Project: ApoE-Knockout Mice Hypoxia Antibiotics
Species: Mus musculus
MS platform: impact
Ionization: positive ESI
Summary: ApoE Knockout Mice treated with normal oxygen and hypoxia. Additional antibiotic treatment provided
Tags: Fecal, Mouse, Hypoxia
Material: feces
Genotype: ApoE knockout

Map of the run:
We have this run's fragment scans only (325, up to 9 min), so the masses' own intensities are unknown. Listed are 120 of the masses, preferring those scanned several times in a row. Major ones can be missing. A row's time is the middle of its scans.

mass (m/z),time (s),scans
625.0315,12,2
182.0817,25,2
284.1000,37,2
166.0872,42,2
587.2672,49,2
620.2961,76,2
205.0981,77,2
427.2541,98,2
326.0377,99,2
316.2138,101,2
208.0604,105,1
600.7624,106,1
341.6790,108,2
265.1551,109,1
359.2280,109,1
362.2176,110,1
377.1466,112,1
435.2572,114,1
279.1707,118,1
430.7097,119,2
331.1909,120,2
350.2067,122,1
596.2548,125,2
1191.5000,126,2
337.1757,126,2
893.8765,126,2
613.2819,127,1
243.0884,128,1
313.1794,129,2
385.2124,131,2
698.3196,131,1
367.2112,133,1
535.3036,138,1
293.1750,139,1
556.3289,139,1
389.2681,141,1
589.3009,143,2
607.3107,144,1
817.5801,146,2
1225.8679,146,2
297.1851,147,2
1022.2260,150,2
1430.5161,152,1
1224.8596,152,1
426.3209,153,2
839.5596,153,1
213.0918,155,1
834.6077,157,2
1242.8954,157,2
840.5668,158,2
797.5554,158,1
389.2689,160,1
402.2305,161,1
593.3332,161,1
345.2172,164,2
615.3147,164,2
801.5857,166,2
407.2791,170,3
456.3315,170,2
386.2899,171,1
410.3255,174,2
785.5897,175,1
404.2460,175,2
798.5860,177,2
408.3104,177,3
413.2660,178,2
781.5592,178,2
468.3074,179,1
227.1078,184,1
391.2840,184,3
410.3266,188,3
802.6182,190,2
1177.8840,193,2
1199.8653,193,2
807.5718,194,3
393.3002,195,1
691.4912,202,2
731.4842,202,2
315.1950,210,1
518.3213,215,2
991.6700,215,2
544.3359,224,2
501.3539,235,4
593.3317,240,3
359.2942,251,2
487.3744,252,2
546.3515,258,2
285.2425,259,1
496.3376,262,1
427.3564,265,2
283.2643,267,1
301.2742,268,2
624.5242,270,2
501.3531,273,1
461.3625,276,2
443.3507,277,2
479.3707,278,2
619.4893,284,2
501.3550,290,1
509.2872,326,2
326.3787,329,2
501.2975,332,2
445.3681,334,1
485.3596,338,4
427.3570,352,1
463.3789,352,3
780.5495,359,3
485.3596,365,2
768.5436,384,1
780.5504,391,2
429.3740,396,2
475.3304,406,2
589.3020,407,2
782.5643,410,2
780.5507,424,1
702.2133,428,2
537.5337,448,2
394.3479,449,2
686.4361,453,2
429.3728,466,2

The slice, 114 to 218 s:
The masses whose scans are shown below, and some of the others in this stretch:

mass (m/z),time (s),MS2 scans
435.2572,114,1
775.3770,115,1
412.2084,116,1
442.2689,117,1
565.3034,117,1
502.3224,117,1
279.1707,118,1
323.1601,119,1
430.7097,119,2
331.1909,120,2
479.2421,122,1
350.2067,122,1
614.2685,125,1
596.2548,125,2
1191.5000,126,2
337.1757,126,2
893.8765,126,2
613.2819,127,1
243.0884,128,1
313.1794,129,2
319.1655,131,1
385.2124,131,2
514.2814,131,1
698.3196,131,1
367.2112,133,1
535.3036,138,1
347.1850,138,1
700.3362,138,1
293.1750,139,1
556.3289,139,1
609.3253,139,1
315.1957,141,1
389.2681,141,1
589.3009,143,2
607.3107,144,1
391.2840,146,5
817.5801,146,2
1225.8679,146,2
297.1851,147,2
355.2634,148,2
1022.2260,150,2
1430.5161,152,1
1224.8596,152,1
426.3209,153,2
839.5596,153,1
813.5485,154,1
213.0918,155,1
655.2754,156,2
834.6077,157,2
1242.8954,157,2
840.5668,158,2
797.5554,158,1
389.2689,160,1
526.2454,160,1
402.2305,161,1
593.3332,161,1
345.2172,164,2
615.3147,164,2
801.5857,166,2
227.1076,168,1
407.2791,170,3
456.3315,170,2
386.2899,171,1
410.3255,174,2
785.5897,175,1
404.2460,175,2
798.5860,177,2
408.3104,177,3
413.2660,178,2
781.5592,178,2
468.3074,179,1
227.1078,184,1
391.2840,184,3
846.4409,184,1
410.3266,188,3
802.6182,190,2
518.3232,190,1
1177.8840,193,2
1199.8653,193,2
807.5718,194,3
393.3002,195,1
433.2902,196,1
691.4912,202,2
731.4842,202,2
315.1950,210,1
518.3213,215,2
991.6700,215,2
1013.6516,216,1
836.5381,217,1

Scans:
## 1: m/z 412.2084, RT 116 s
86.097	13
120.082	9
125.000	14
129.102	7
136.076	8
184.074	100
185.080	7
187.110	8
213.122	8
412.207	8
Tentative composition C17H35NO8P+.
Peak formulas, by exact mass:
- 86.097 C5H12N+
- 120.082 C8H10N+
- 125.000 C2H6O4P+
- 136.076 C8H10NO+
- 184.074 C5H15NO4P+
- 412.207 C17H35NO8P+ precursor
Possible structures for C17H34NO8P [M+H]+ (probability):
- CCCCCCC(=O)OC(COC(C)=O)COP(=O)([O-])OCC[N+](C)(C)C (in silico) 5%
- CCCCCC(=O)OCC(COP(=O)([O-])OCC[N+](C)(C)C)OC(=O)CC 5%
- CCCCCC(=O)OC(COC(=O)CC)COP(=O)([O-])OCC[N+](C)(C)C 5%
- none of these 85%

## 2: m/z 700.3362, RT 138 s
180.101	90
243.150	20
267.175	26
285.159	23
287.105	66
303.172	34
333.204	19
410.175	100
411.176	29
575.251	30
Tentative composition C35H50N5O8S+.
Peak formulas, by exact mass:
- 180.101 C10H14NO2+
- 243.150 C15H19N2O+
- 303.172 C17H23N2O3+
- 333.204 C15H29N2O6+
Possible structures for C35H49N5O8S [M+H]+ (probability):
- CCC1=C(C)C(Cc2[nH]c(Cc3[nH]c(CC4NC(=O)C(C)=C4CC)c(C)c3CCC(=O)O)c(CCC(=O)NCCS(=O)(=O)O)c2C)NC1=O (in silico) 11%
- none of these 89%

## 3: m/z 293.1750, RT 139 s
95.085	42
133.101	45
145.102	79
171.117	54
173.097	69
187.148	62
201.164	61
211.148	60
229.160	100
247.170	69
[M+H]+ of C17H24O4; best candidate, uncertain: Aquilarabietic acid K, CC1(C(=O)O)CCCC2(C)C3CCC(=O)CC3C(=O)CC12.
Peak formulas, by exact mass:
- 95.085 C7H11+ loss of C10H14O4
- 133.101 C10H13+ loss of C7H12O4
- 145.102 C11H13+ loss of C6H12O4
- 171.117 C13H15+ loss of C4H10O4
- 173.097 C12H13O+ loss of C5H12O3
- 187.148 C14H19+ loss of C3H6O4
- 201.164 C15H21+ loss of C2H4O4
- 211.148 C16H19+
- 229.160 C16H21O+ loss of CH2O2 + H2O
- 247.170 C16H23O2+ loss of CH2O2
Possible structures for C17H24O4 [M+H]+ (probability):
- Aquilarabietic acid K, CC1(C(=O)O)CCCC2(C)C3CCC(=O)CC3C(=O)CC12 57%
- CC1(C(=O)O)CCCC2(C)C1CCC13OC1C(=O)CCC23 5%
- CC1(C(=O)O)CCCC2(C)C1CCC1=CC(=O)CCC12O 4%
- none of these 34%

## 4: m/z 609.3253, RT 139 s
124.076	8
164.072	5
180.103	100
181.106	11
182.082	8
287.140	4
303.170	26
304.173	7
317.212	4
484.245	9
Ion C33H45N4O7+, likely [M+H]+ of C33H44N4O7; structure open. Class: Tetrapyrroles and derivatives.
Peak formulas, by exact mass:
- 124.076 C7H10NO+
- 180.103 C10H14NO2+
- 182.082 C9H12NO3+
- 287.140 C16H19N2O3+
- 303.170 C17H23N2O3+
- 317.212 C20H29O3+
- 484.245 C26H34N3O6+ loss of C7H11NO

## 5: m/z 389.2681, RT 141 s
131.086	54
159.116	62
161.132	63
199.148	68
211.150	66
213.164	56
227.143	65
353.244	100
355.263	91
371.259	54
Composition C24H37O4+; not identified further. Class: Steroids and steroid derivatives.
Peak formulas, by exact mass:
- 131.086 C10H11+
- 161.132 C12H17+
- 199.148 C15H19+ loss of C9H18O4
- 211.150 C16H19+ loss of C8H18O4
- 213.164 C16H21+ loss of C8H16O4
- 227.143 C16H19O+ loss of C8H18O3
- 371.259 C24H35O3+ loss of H2O

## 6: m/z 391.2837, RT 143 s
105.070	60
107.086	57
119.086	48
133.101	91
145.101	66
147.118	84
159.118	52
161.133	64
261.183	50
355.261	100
Composition C24H39O4+; not identified further. Class: Steroids and steroid derivatives.
Peak formulas, by exact mass:
- 105.070 C8H9+
- 107.086 C8H11+
- 119.086 C9H11+
- 133.101 C10H13+
- 145.101 C11H13+
- 147.118 C11H15+
- 159.118 C12H15+
- 161.133 C12H17+

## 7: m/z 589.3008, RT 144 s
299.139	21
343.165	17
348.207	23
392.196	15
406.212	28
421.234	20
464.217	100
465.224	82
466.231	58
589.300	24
Ion C33H41N4O6+, likely [M+H]+ of C33H40N4O6; structure open. Class: Tetrapyrroles and derivatives.
Peak formulas, by exact mass:
- 299.139 C17H19N2O3+
- 343.165 C19H23N2O4+
- 348.207 C22H26N3O+
- 392.196 C23H26N3O3+ loss of C10H15NO3
- 406.212 C24H28N3O3+ loss of C9H13NO3
- 421.234 C22H33N2O6+ loss of C11H8N2
- 464.217 C26H30N3O5+ loss of C7H11NO
- 465.224 C26H31N3O5+•
- 466.231 C26H32N3O5+ loss of C7H9NO
- 589.300 C33H41N4O6+ precursor
Possible structures for C33H40N4O6 [M+H]+ (probability):
- CC=C1C(=CC2=NC(=Cc3[nH]c(CC4NC(=O)C(CC)=C4C)c(C)c3CCC(=O)O)C(CCC(=O)O)=C2C)NC(=O)C1C (in silico) 13%
- none of these 87%

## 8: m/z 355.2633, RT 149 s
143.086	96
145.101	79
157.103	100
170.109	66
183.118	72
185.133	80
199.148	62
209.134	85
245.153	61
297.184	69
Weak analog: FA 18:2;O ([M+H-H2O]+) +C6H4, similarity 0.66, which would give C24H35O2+. Formula candidates: C24H35O2+, score 0.77. Under C24H35O2+: assigned ions: 297.184 C20H25O2+, 245.153 C16H21O2+, 209.134 C16H17+, 199.148 C15H19+, 185.133 C14H17+, 183.118 C14H15+, 157.103 C12H13+, 145.101 C11H13+, 143.086 C11H11+.

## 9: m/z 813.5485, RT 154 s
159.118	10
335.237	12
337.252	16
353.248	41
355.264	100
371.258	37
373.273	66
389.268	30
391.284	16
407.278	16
Tentative composition C48H77O10+. A better scan would help confirm this.
Peak formulas, by exact mass:
- 159.118 C12H15+
- 335.237 C24H31O+
- 337.252 C24H33O+
- 353.248 C24H33O2+
- 355.264 C24H35O2+
- 371.258 C24H35O3+
- 373.273 C24H37O3+
- 389.268 C24H37O4+
- 391.284 C24H39O4+
- 407.278 C24H39O5+
Possible structures for C24H38O5 [2M+H]+ (probability):
- CC(CCC(=O)O)C1CCC2C3C(O)C(=O)C4CC(O)CCC4(C)C3CCC12C 11%
- none of these 89%

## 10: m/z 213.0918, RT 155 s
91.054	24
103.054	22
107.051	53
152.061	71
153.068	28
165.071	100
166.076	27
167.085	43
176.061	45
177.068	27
Tentative composition C14H13O2+. The call may need more than this one scan.

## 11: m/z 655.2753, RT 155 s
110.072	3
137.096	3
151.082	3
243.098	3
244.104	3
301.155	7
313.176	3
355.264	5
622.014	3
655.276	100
Tentative composition C36H39N4O8+. A better scan would help confirm this.
Peak formulas, by exact mass:
- 110.072 C5H8N3+
- 137.096 C9H13O+
- 243.098 C10H15N2O5+
- 244.104 C7H18NO8+
- 301.155 C17H21N2O3+
- 313.176 C15H25N2O5+
- 655.276 C36H39N4O8+ precursor

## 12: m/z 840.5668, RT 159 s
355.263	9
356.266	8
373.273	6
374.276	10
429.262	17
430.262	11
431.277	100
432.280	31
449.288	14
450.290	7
Tentative composition C48H80NaO10+. The selected precursor is its M+1 isotope peak.

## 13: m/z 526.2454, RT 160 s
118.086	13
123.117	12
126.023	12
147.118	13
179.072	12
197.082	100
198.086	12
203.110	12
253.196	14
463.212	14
By mass alone: 147.118 C11H15+, 123.117 C9H15+, 118.086 C5H12NO2+.

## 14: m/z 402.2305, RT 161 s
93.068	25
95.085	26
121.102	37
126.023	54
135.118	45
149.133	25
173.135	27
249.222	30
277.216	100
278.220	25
A weak lead: FA 18:3;O amide of taurine, C20H35NO5S, [M+H]+.
Peak formulas, by exact mass:
- 95.085 C7H11+
- 121.102 C9H13+
- 126.023 C2H8NO3S+
- 135.118 C10H15+
- 149.133 C11H17+
- 173.135 C10H21S+
- 249.222 C17H29O+ loss of C3H7NO4S
- 277.216 C18H29O2+ loss of C2H7NO3S

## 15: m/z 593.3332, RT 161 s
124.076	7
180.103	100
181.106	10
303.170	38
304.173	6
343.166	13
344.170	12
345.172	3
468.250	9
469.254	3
[M+H]+ of C33H44N4O6; best candidate, uncertain: Urobilinogen, CCC1=C(C)C(Cc2[nH]c(Cc3[nH]c(CC4NC(=O)C(C)=C4CC)c(C)c3CCC(=O)O)c(CCC(=O)O)c2C)NC1=O. Class: Tetrapyrroles and derivatives.
Peak formulas, by exact mass:
- 124.076 C7H10NO+
- 180.103 C10H14NO2+
- 303.170 C17H23N2O3+
- 343.166 C19H23N2O4+
- 344.170 C14H24N4O6+•
- 468.250 C26H34N3O5+ loss of C7H11NO
Possible structures for C33H44N4O6 [M+H]+ (probability):
- Urobilinogen, CCC1=C(C)C(Cc2[nH]c(Cc3[nH]c(CC4NC(=O)C(C)=C4CC)c(C)c3CCC(=O)O)c(CCC(=O)O)c2C)NC1=O 65%
- CCC1=C(C)C(Cc2[nH]c(Cc3[nH]c(CC4NC(=O)C(CC)=C4C)c(C)c3CCC(=O)O)c(CCC(=O)O)c2C)NC1=O 6%
- none of these 29%

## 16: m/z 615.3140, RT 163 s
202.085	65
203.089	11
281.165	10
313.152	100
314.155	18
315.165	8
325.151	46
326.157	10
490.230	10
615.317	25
Comes out with scan 15, and the two masses fit one molecule, C33H44N4O6, as [M+H]+ there and [M+Na]+ here. [M+Na]+ of C33H44N4O6; best candidate, uncertain: Urobilinogen, CCC1=C(C)C(Cc2[nH]c(Cc3[nH]c(CC4NC(=O)C(C)=C4CC)c(C)c3CCC(=O)O)c(CCC(=O)O)c2C)NC1=O. Class: Tetrapyrroles and derivatives.
Peak formulas, by exact mass:
- 202.085 C10H13NNaO2+
- 315.165 C11H24N4NaO5+
- 490.230 C26H33N3NaO5+ loss of C7H11NO
- 615.317 C33H44N4NaO6+ precursor
Possible structures for C33H44N4O6 [M+Na]+ (probability):
- Urobilinogen, CCC1=C(C)C(Cc2[nH]c(Cc3[nH]c(CC4NC(=O)C(C)=C4CC)c(C)c3CCC(=O)O)c(CCC(=O)O)c2C)NC1=O 55%
- CCC1=C(C)C(Cc2[nH]c(Cc3[nH]c(CC4NC(=O)C(CC)=C4C)c(C)c3CCC(=O)O)c(CCC(=O)O)c2C)NC1=O 16%
- none of these 29%

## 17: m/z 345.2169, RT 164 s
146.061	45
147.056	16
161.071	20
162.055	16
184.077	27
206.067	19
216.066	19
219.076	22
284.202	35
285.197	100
Ion C20H29N2O3+, likely [M+H]+ of C20H28N2O3; structure open.
Peak formulas, by exact mass:
- 146.061 C9H8NO+ loss of C11H21NO2
- 147.056 C8H7N2O+ loss of C12H22O2
- 161.071 C9H9N2O+ loss of C11H20O2
- 162.055 C9H8NO2+ loss of C11H21NO
- 184.077 C12H10NO+ loss of C8H19NO2
- 216.066 C12H10NO3+ loss of C8H19N
- 219.076 C11H11N2O3+ loss of C9H18
- 284.202 C19H26NO+ loss of CH3NO2
- 285.197 C18H25N2O+ loss of C2H4O2

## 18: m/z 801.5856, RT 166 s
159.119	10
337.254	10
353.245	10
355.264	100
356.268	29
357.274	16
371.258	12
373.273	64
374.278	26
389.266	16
Tentative composition C48H81O9+. A better scan would help confirm this.
Peak formulas, by exact mass:
- 337.254 C24H33O+
- 355.264 C24H35O2+
- 371.258 C24H35O3+
- 373.273 C24H37O3+
Possible structures for C48H80O9 [M+H]+ (probability):
- CC(CCC(=O)O)C1CCC(C)C2C(O)CC3CC(OC(=O)CCC(C)C4CCC5C6C(O)CC7CC(O)CCC7(C)C6CC(O)C45C)CCC3(C)C2CC(O)C1 25%
- none of these 75%

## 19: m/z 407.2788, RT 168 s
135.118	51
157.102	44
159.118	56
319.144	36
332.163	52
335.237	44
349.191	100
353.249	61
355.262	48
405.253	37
Ion C24H39O5+, likely [M+H]+ of C24H38O5; structure open.

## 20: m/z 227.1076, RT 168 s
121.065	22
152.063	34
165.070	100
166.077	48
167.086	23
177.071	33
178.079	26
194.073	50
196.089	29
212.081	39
[M+H]+ of C15H14O2; best candidate, uncertain: Pinosylvin methyl ether, COc1cc(O)cc(C=Cc2ccccc2)c1. Class: Stilbenes.
Peak formulas, by exact mass:
- 121.065 C8H9O+ loss of C7H6O
- 152.063 C12H8+•
- 165.070 C13H9+ loss of C2H6O2
- 166.077 C13H10+•
- 167.086 C13H11+ loss of C2H4O2
- 177.071 C14H9+
- 178.079 C14H10+•
- 194.073 C14H10O+•
- 196.089 C14H12O+•
Possible structures for C15H14O2 [M+H]+ (probability):
- Pinosylvin methyl ether, COc1cc(O)cc(C=Cc2ccccc2)c1 60%
- 5-methoxy-2-[(E)-2-phenylethenyl]phenol, COc1ccc(C=Cc2ccccc2)c(O)c1 6%
- none of these 34%

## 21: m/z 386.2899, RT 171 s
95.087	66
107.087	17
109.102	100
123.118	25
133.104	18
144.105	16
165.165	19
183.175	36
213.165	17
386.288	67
By mass alone: 165.165 C12H21+, 123.118 C9H15+, 109.102 C8H13+, 107.087 C8H11+, 95.087 C7H11+.

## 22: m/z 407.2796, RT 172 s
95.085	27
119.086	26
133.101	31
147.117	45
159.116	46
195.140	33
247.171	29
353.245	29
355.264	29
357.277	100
Tentative composition C24H39O5+.
Peak formulas, by exact mass:
- 95.085 C7H11+
- 119.086 C9H11+
- 133.101 C10H13+
- 147.117 C11H15+
- 159.116 C12H15+
- 247.171 C16H23O2+ loss of C8H16O3

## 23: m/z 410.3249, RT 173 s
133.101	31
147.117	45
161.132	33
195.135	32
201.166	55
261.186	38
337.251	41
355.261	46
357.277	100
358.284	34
[M+NH4]+ of C24H40O4; probably Deoxycholic acid, CC(CCC(=O)O)C1CCC2C3CCC4CC(O)CCC4(C)C3CC(O)C12C or a near isomer.

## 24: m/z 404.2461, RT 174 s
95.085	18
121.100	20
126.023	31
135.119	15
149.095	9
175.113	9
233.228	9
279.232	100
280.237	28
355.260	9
A weak lead: FA 18:2;O amide of taurine, C20H37NO5S, [M+H]+.
Peak formulas, by exact mass:
- 95.085 C7H11+
- 126.023 C2H8NO3S+
- 233.228 C17H29+ loss of C3H9NO5S
- 279.232 C18H31O2+ loss of C2H7NO3S

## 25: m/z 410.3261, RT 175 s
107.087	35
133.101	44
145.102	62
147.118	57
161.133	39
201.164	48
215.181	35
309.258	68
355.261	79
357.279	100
[M+NH4]+ of C24H40O4; a weak lead is Deoxycholic acid, CC(CCC(=O)O)C1CCC2C3CCC4CC(O)CCC4(C)C3CC(O)C12C or something close to it.
Peak formulas, by exact mass:
- 107.087 C8H11+
- 133.101 C10H13+
- 145.102 C11H13+
- 147.118 C11H15+
- 161.133 C12H17+
- 201.164 C15H21+
- 215.181 C16H23+
- 309.258 C23H33+
- 357.279 C24H37O2+ loss of 2 H2O + NH3
Possible structures for C24H40O4 [M+NH4]+ (probability):
- Deoxycholic acid, CC(CCC(=O)O)C1CCC2C3CCC4CC(O)CCC4(C)C3CC(O)C12C 6%
- CC(CCC(=O)O)C1CCC2C3CCC4CC(O)CCC4(C)C3C(O)CC12C 5%
- 11beta,12beta-Dihydroxy-5beta-cholan-24-oic Acid, CC(CCC(=O)O)C1CCC2C3CCC4CCCCC4(C)C3C(O)C(O)C12C 4%
- 3-keto Petromyzonol, CC(CCCO)C1CCC2C3C(O)CC4CC(=O)CCC4(C)C3CC(O)C12C 4%
- CC(CCC(=O)O)C1CC(O)C2C3CCC4CC(O)CCC4(C)C3CCC12C 3%
- none of these 78%

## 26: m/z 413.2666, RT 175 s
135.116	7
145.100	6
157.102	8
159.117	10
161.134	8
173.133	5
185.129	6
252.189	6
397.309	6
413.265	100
Ion C24H38NaO4+, likely [M+Na]+ of C24H38O4; structure open. A better scan would help confirm this.
Peak formulas, by exact mass:
- 157.102 C12H13+
- 159.117 C12H15+
- 161.134 C12H17+
- 173.133 C13H17+
- 413.265 C24H38NaO4+ precursor
Possible structures for C24H38O4 [M+Na]+ (probability):
- Apocholic acid, CC(CCC(=O)O)C1CCC2=C3CCC4CC(O)CCC4(C)C3CC(O)C21C 42%
- 3beta,6beta-Dihydroxychol-4-en-24-oic Acid, CC(CCC(=O)O)C1CCC2C3CC(O)C4=CC(O)CCC4(C)C3CCC12C 3%
- none of these 55%

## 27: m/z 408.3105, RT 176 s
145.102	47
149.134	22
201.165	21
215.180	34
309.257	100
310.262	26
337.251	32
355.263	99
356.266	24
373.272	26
Appears at about the same time as scan 26, and together they fit one molecule, C24H38O4, as [M+Na]+ there and [M+NH4]+ here. [M+NH4]+ of C24H38O4; best candidate, uncertain: 12-Ketolithocholic acid, CC(CCC(=O)O)C1CCC2C3CCC4CC(O)CCC4(C)C3CC(=O)C12C. Class: Steroids and steroid derivatives.
Peak formulas, by exact mass:
- 145.102 C11H13+
- 149.134 C11H17+
- 201.165 C15H21+
- 215.180 C16H23+ loss of C8H19NO4
- 309.257 C23H33+
- 337.251 C24H33O+
- 355.263 C24H35O2+ loss of 2 H2O + NH3
- 373.272 C24H37O3+ loss of H2O + NH3
Possible structures for C24H38O4 [M+NH4]+ (probability):
- 12-Ketolithocholic acid, CC(CCC(=O)O)C1CCC2C3CCC4CC(O)CCC4(C)C3CC(=O)C12C 57%
- 7beta-Hydroxy-12-oxo-5beta-cholan-24-oic Acid, CC(CCC(=O)O)C1CCC2C3C(O)CC4CCCCC4(C)C3CC(=O)C12C 7%
- 3a,7k-chenodeoxy-cholic-acid, CC(CCC(=O)O)C1CCC2C3C(=O)CC4CC(O)CCC4(C)C3CCC12C 6%
- none of these 30%

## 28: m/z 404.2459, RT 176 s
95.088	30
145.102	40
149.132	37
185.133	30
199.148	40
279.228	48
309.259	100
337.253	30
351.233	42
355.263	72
Composition C20H38NO5S+; not identified further. A better scan would help confirm this.

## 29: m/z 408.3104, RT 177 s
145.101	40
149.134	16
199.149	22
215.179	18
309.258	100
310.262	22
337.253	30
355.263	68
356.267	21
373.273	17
Appears at about the same time as scan 26, and the two masses fit one molecule, C24H38O4, as [M+Na]+ there and [M+NH4]+ here. [M+NH4]+ of C24H38O4; best candidate, uncertain: 12-Ketolithocholic acid, CC(CCC(=O)O)C1CCC2C3CCC4CC(O)CCC4(C)C3CC(=O)C12C. Class: Steroids and steroid derivatives.
Peak formulas, by exact mass:
- 145.101 C11H13+
- 149.134 C11H17+
- 199.149 C15H19+
- 215.179 C16H23+ loss of C8H19NO4
- 309.258 C23H33+
- 337.253 C24H33O+
- 355.263 C24H35O2+ loss of 2 H2O + NH3
- 373.273 C24H37O3+ loss of H2O + NH3
Possible structures for C24H38O4 [M+NH4]+ (probability):
- 12-Ketolithocholic acid, CC(CCC(=O)O)C1CCC2C3CCC4CC(O)CCC4(C)C3CC(=O)C12C 56%
- 7beta-Hydroxy-12-oxo-5beta-cholan-24-oic Acid, CC(CCC(=O)O)C1CCC2C3C(O)CC4CCCCC4(C)C3CC(=O)C12C 7%
- 3a,7k-chenodeoxy-cholic-acid, CC(CCC(=O)O)C1CCC2C3C(=O)CC4CC(O)CCC4(C)C3CCC12C 6%
- none of these 31%

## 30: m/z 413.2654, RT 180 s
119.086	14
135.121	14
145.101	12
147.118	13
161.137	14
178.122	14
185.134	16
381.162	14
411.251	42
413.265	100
Appears at about the same time as scan 27, and together they fit one molecule, C24H38O4, as [M+NH4]+ there and [M+Na]+ here. That would make the ion C24H38NaO4+.

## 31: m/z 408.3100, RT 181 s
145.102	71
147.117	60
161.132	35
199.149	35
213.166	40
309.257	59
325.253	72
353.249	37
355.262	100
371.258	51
Appears at about the same time as scan 26, and together they fit one molecule, C24H38O4, as [M+Na]+ there and [M+NH4]+ here. [M+NH4]+ of C24H38O4; probably 12-Ketolithocholic acid, CC(CCC(=O)O)C1CCC2C3CCC4CC(O)CCC4(C)C3CC(=O)C12C or a near isomer. Class: Steroids and steroid derivatives.
Peak formulas, by exact mass:
- 145.102 C11H13+
- 147.117 C11H15+
- 161.132 C12H17+
- 199.149 C15H19+
- 309.257 C23H33+
- 325.253 C23H33O+
- 355.262 C24H35O2+ loss of 2 H2O + NH3
Possible structures for C24H38O4 [M+NH4]+ (probability):
- 12-Ketolithocholic acid, CC(CCC(=O)O)C1CCC2C3CCC4CC(O)CCC4(C)C3CC(=O)C12C 39%
- 7alpha-hydroxy-3-oxo-5beta-cholan-24-oate, CC(CCC(=O)O)C1CCC2C3C(O)CC4CC(=O)CCC4(C)C3CCC12C 8%
- 7beta-Hydroxy-12-oxo-5beta-cholan-24-oic Acid, CC(CCC(=O)O)C1CCC2C3C(O)CC4CCCCC4(C)C3CC(=O)C12C 5%
- CC(CCC(=O)O)C1CCC2C3CC(=O)C4CC(O)CCC4(C)C3CCC12C 3%
- none of these 45%

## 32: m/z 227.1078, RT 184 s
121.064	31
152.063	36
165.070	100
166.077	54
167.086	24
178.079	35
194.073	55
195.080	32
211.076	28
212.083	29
[M+H]+ of C15H14O2; best candidate, uncertain: Pinosylvin methyl ether, COc1cc(O)cc(C=Cc2ccccc2)c1. Class: Stilbenes.
Peak formulas, by exact mass:
- 152.063 C12H8+•
- 165.070 C13H9+ loss of C2H6O2
- 167.086 C13H11+ loss of C2H4O2
- 178.079 C14H10+•
- 194.073 C14H10O+•
- 195.080 C14H11O+ loss of CH4O
- 211.076 C14H11O2+ loss of CH4
- 212.083 C14H12O2+•
Possible structures for C15H14O2 [M+H]+ (probability):
- Pinosylvin methyl ether, COc1cc(O)cc(C=Cc2ccccc2)c1 62%
- 5-methoxy-2-[(E)-2-phenylethenyl]phenol, COc1ccc(C=Cc2ccccc2)c(O)c1 6%
- none of these 32%

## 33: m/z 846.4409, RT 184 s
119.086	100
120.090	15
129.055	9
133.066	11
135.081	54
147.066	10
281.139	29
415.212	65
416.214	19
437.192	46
Tentative composition C48H64NO12+. This ion alone may not settle the call.
Peak formulas, by exact mass:
- 119.086 C9H11+
- 129.055 C6H9O3+
- 135.081 C9H11O+
- 147.066 C6H11O4+
- 281.139 C15H21O5+
- 415.212 C24H31O6+
- 437.192 C33H25O+

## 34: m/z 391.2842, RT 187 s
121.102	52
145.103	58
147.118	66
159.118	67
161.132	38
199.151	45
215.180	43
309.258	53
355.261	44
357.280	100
Composition C24H39O4+; not identified further. Class: Steroids and steroid derivatives.
Peak formulas, by exact mass:
- 121.102 C9H13+
- 147.118 C11H15+
- 159.118 C12H15+
- 161.132 C12H17+
- 215.180 C16H23+ loss of C8H16O4
- 309.258 C23H33+

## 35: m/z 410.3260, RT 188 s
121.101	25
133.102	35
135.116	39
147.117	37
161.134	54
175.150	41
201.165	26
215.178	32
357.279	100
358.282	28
[M+NH4]+ of C24H40O4; probably Deoxycholic acid, CC(CCC(=O)O)C1CCC2C3CCC4CC(O)CCC4(C)C3CC(O)C12C or a near isomer. Class: Steroids and steroid derivatives.
Peak formulas, by exact mass:
- 121.101 C9H13+
- 133.102 C10H13+
- 135.116 C10H15+
- 147.117 C11H15+
- 161.134 C12H17+
- 201.165 C15H21+
- 357.279 C24H37O2+ loss of 2 H2O + NH3
Possible structures for C24H40O4 [M+NH4]+ (probability):
- Deoxycholic acid, CC(CCC(=O)O)C1CCC2C3CCC4CC(O)CCC4(C)C3CC(O)C12C 39%
- Hyodeoxycholic acid, CC(CCC(=O)O)C1CCC2C3CC(O)C4CC(O)CCC4(C)C3CCC12C 8%
- ChenoDeoxyCholic acid, CC(CCC(=O)O)C1CCC2C3C(O)CC4CC(O)CCC4(C)C3CCC12C 8%
- CC(CCC(=O)O)C1CCC2C3CCC4CC(O)CCC4(C)C3C(O)CC12C 4%
- 11beta,12beta-Dihydroxy-5beta-cholan-24-oic Acid, CC(CCC(=O)O)C1CCC2C3CCC4CCCCC4(C)C3C(O)C(O)C12C 4%
- none of these 37%

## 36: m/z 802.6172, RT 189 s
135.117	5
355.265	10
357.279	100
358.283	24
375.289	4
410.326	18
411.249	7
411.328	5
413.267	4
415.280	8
Appears at about the same time as scan 35, and the two masses fit one molecule, C24H40O4, as [M+NH4]+ there and [2M+NH4]+ here. [2M+NH4]+ of C24H40O4; probably Deoxycholic acid, CC(CCC(=O)O)C1CCC2C3CCC4CC(O)CCC4(C)C3CC(O)C12C or a near isomer. Class: Steroids and steroid derivatives. This ion alone may not settle the call.
Peak formulas, by exact mass:
- 135.117 C10H15+
- 355.265 C24H35O2+
- 357.279 C24H37O2+
- 375.289 C24H39O3+
- 410.326 C24H44NO4+
- 413.267 C26H37O4+

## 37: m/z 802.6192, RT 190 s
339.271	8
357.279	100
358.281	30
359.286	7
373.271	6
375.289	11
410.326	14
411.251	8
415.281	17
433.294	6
Appears at about the same time as scan 35, and together they fit one molecule, C24H40O4, as [M+NH4]+ there and [2M+NH4]+ here. [2M+NH4]+ of C24H40O4; a weak lead is Deoxycholic acid, CC(CCC(=O)O)C1CCC2C3CCC4CC(O)CCC4(C)C3CC(O)C12C or something close to it. Class: Steroids and steroid derivatives. This ion alone may not settle the call.
Peak formulas, by exact mass:
- 339.271 C24H35O+
- 357.279 C24H37O2+
- 375.289 C24H39O3+
- 410.326 C24H44NO4+
- 411.251 C26H35O4+
- 433.294 C26H41O5+

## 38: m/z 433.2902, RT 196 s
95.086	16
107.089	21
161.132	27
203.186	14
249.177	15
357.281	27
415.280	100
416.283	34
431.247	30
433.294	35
Precursor loses H2O to 415.280. By mass alone: 95.086 C7H11+.

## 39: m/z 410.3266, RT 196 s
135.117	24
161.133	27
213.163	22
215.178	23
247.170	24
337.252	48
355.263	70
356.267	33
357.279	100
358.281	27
[M+NH4]+ of C24H40O4; probably Deoxycholic acid, CC(CCC(=O)O)C1CCC2C3CCC4CC(O)CCC4(C)C3CC(O)C12C or a near isomer. Class: Steroids and steroid derivatives.
Peak formulas, by exact mass:
- 135.117 C10H15+
- 161.133 C12H17+
- 215.178 C16H23+
- 357.279 C24H37O2+ loss of 2 H2O + NH3
Possible structures for C24H40O4 [M+NH4]+ (probability):
- Deoxycholic acid, CC(CCC(=O)O)C1CCC2C3CCC4CC(O)CCC4(C)C3CC(O)C12C 15%
- Hyodeoxycholic acid, CC(CCC(=O)O)C1CCC2C3CC(O)C4CC(O)CCC4(C)C3CCC12C 11%
- ChenoDeoxyCholic acid, CC(CCC(=O)O)C1CCC2C3C(O)CC4CC(O)CCC4(C)C3CCC12C 7%
- CC1CCC2(C)C(C1)CC(O)C1C3CCC(C(C)CCC(=O)O)C3C(O)CC12 6%
- CC(CCC(=O)O)C1CCC2C3CCC4CC(O)CCC4(C)C3C(O)CC12C 4%
- none of these 57%

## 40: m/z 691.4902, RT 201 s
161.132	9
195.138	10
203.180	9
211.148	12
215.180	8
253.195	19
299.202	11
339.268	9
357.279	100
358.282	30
Formula candidates: C39H67N2O8+, score 0.10. By mass alone: 161.132 C12H17+.

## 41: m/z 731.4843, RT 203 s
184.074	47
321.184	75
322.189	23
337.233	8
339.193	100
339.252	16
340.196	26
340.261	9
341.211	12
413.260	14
No annotation.

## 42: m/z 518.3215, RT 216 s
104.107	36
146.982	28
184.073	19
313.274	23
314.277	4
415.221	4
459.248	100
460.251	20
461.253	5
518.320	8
Tentative: LPC 16:0 (C24H50NO7P, [M+Na]+). Branching and the place of the chain on the backbone are not determined. Belongs to lysophosphatidylcholine.
Peak formulas, by exact mass:
- 104.107 C5H14NO+
- 146.982 C2H5NaO4P+
- 313.274 C19H37O3+
- 415.221 C19H37NaO6P+ loss of C5H13NO
- 459.248 C21H41NaO7P+ loss of C3H9N
- 518.320 C24H50NNaO7P+ precursor

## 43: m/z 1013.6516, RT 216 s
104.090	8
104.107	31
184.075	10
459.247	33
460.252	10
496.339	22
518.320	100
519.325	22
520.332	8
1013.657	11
Appears at about the same time as scan 42, and the two masses fit one molecule, C24H50NO7P, as [M+Na]+ there and [2M+Na]+ here. So this ion is probably C48H100N2NaO14P2+.
Peak formulas, by exact mass:
- 104.107 C5H14NO+
- 1013.657 C48H100N2NaO14P2+ precursor

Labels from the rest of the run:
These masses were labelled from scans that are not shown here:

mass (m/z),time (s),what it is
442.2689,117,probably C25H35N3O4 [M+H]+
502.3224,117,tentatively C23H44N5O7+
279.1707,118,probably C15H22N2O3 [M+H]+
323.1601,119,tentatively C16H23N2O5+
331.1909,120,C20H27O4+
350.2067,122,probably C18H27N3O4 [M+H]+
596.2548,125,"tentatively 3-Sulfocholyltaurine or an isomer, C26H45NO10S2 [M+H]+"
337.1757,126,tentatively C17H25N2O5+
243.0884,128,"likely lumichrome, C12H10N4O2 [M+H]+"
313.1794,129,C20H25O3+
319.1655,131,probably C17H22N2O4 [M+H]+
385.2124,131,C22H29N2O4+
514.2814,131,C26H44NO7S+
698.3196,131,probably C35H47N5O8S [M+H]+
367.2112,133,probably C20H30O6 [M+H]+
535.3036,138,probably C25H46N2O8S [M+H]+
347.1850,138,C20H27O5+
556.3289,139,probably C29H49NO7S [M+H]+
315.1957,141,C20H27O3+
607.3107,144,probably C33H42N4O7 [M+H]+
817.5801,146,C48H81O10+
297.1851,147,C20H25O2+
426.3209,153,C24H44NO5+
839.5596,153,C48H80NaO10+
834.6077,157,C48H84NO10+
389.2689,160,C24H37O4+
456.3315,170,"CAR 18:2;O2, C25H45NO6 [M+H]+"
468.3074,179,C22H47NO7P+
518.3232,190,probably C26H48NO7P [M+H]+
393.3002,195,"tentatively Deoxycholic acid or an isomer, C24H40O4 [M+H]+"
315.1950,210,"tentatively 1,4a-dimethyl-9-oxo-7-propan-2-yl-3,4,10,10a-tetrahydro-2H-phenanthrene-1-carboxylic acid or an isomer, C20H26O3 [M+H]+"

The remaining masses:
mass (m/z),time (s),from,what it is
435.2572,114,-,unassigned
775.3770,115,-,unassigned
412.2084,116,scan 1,tentatively C17H35NO8P+
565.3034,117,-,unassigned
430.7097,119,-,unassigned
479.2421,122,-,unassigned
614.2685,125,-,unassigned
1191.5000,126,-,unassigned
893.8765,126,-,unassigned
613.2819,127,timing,probably [M+NH4]+ of the molecule that gives 596.2548 (tentatively 3-Sulfocholyltaurine or an isomer)
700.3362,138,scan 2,tentatively C35H50N5O8S+
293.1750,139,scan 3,"tentatively Aquilarabietic acid K, C17H24O4 [M+H]+"
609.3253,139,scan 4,probably C33H44N4O7 [M+H]+
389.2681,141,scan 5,C24H37O4+
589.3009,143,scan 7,probably C33H40N4O6 [M+H]+
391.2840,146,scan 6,C24H39O4+
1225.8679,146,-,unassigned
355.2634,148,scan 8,unassigned
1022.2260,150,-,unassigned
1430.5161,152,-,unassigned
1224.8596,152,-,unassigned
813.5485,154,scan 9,tentatively C48H77O10+
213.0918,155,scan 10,tentatively C14H13O2+
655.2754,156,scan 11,tentatively C36H39N4O8+
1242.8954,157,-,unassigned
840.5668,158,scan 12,perhaps an isotope peak of C48H80NaO10+
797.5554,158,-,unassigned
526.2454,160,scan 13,unassigned
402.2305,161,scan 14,"tentatively FA 18:3;O amide of taurine, C20H35NO5S [M+H]+"
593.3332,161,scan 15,"tentatively Urobilinogen, C33H44N4O6 [M+H]+"
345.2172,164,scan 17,probably C20H28N2O3 [M+H]+
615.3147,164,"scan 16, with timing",probably [M+Na]+ of the molecule that gives 593.3332 (tentatively Urobilinogen)
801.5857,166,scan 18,tentatively C48H81O9+
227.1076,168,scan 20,"tentatively Pinosylvin methyl ether, C15H14O2 [M+H]+"
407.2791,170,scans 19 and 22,probably C24H38O5 [M+H]+
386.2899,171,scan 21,unassigned
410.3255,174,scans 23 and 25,"likely Deoxycholic acid or an isomer, C24H40O4 [M+NH4]+"
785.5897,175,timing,probably [2M+H]+ of the molecule that gives 410.3255 (likely Deoxycholic acid or an isomer)
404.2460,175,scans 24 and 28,"tentatively FA 18:2;O amide of taurine, C20H37NO5S [M+H]+"
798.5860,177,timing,probably [2M+NH4]+ of the molecule that gives 408.3104 (likely 12-Ketolithocholic acid or an isomer)
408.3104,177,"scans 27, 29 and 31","likely 12-Ketolithocholic acid or an isomer, C24H38O4 [M+NH4]+"
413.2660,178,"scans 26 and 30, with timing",probably [M+Na]+ of the molecule that gives 408.3104 (likely 12-Ketolithocholic acid or an isomer)
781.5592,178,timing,probably [2M+H]+ of the molecule that gives 408.3104 (likely 12-Ketolithocholic acid or an isomer)
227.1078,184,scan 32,"tentatively Pinosylvin methyl ether, C15H14O2 [M+H]+"
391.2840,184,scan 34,C24H39O4+
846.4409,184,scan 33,tentatively C48H64NO12+
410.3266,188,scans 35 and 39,"likely Deoxycholic acid or an isomer, C24H40O4 [M+NH4]+"
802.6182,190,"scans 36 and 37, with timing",probably [2M+NH4]+ of the molecule that gives 410.3266 (likely Deoxycholic acid or an isomer)
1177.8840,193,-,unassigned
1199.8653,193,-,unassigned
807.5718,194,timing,probably [2M+Na]+ of the molecule that gives 393.3002 (tentatively Deoxycholic acid or an isomer)
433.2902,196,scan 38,unassigned
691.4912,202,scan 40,unassigned
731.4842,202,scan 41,unassigned
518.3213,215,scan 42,"tentatively LPC 16:0 or an isomer, C24H50NO7P [M+Na]+"
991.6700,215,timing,probably [2M+H]+ of the molecule that gives 518.3213 (tentatively LPC 16:0 or an isomer)
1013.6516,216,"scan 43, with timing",probably [2M+Na]+ of the molecule that gives 518.3213 (tentatively LPC 16:0 or an isomer)
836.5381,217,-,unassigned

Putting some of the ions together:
- At 125 s, 2 masses probably come from one molecule, tentatively 3-Sulfocholyltaurine or an isomer (C26H45NO10S2): 596.2548 [M+H]+ and 613.2819 [M+NH4]+.
- At 161 s, 2 masses probably come from one molecule, tentatively Urobilinogen (C33H44N4O6): 593.3332 [M+H]+ and 615.3147 [M+Na]+.
- At 174 s, 2 masses probably come from one molecule, likely Deoxycholic acid or an isomer (C24H40O4): 410.3255 [M+NH4]+ and 785.5897 [2M+H]+.
- At 177 s, 4 masses probably come from one molecule, likely 12-Ketolithocholic acid or an isomer (C24H38O4): 408.3104 [M+NH4]+, 413.2660 [M+Na]+, 781.5592 [2M+H]+ and 798.5860 [2M+NH4]+.
- At 188 s, 2 masses probably come from one molecule, likely Deoxycholic acid or an isomer (C24H40O4): 410.3266 [M+NH4]+ and 802.6182 [2M+NH4]+.
- At 195 s, 2 masses probably come from one molecule, tentatively Deoxycholic acid or an isomer (C24H40O4): 393.3002 [M+H]+ and 807.5718 [2M+Na]+.
- At 215 s, 3 masses probably come from one molecule, tentatively LPC 16:0 or an isomer (C24H50NO7P): 518.3213 [M+Na]+, 991.6700 [2M+H]+ and 1013.6516 [2M+Na]+.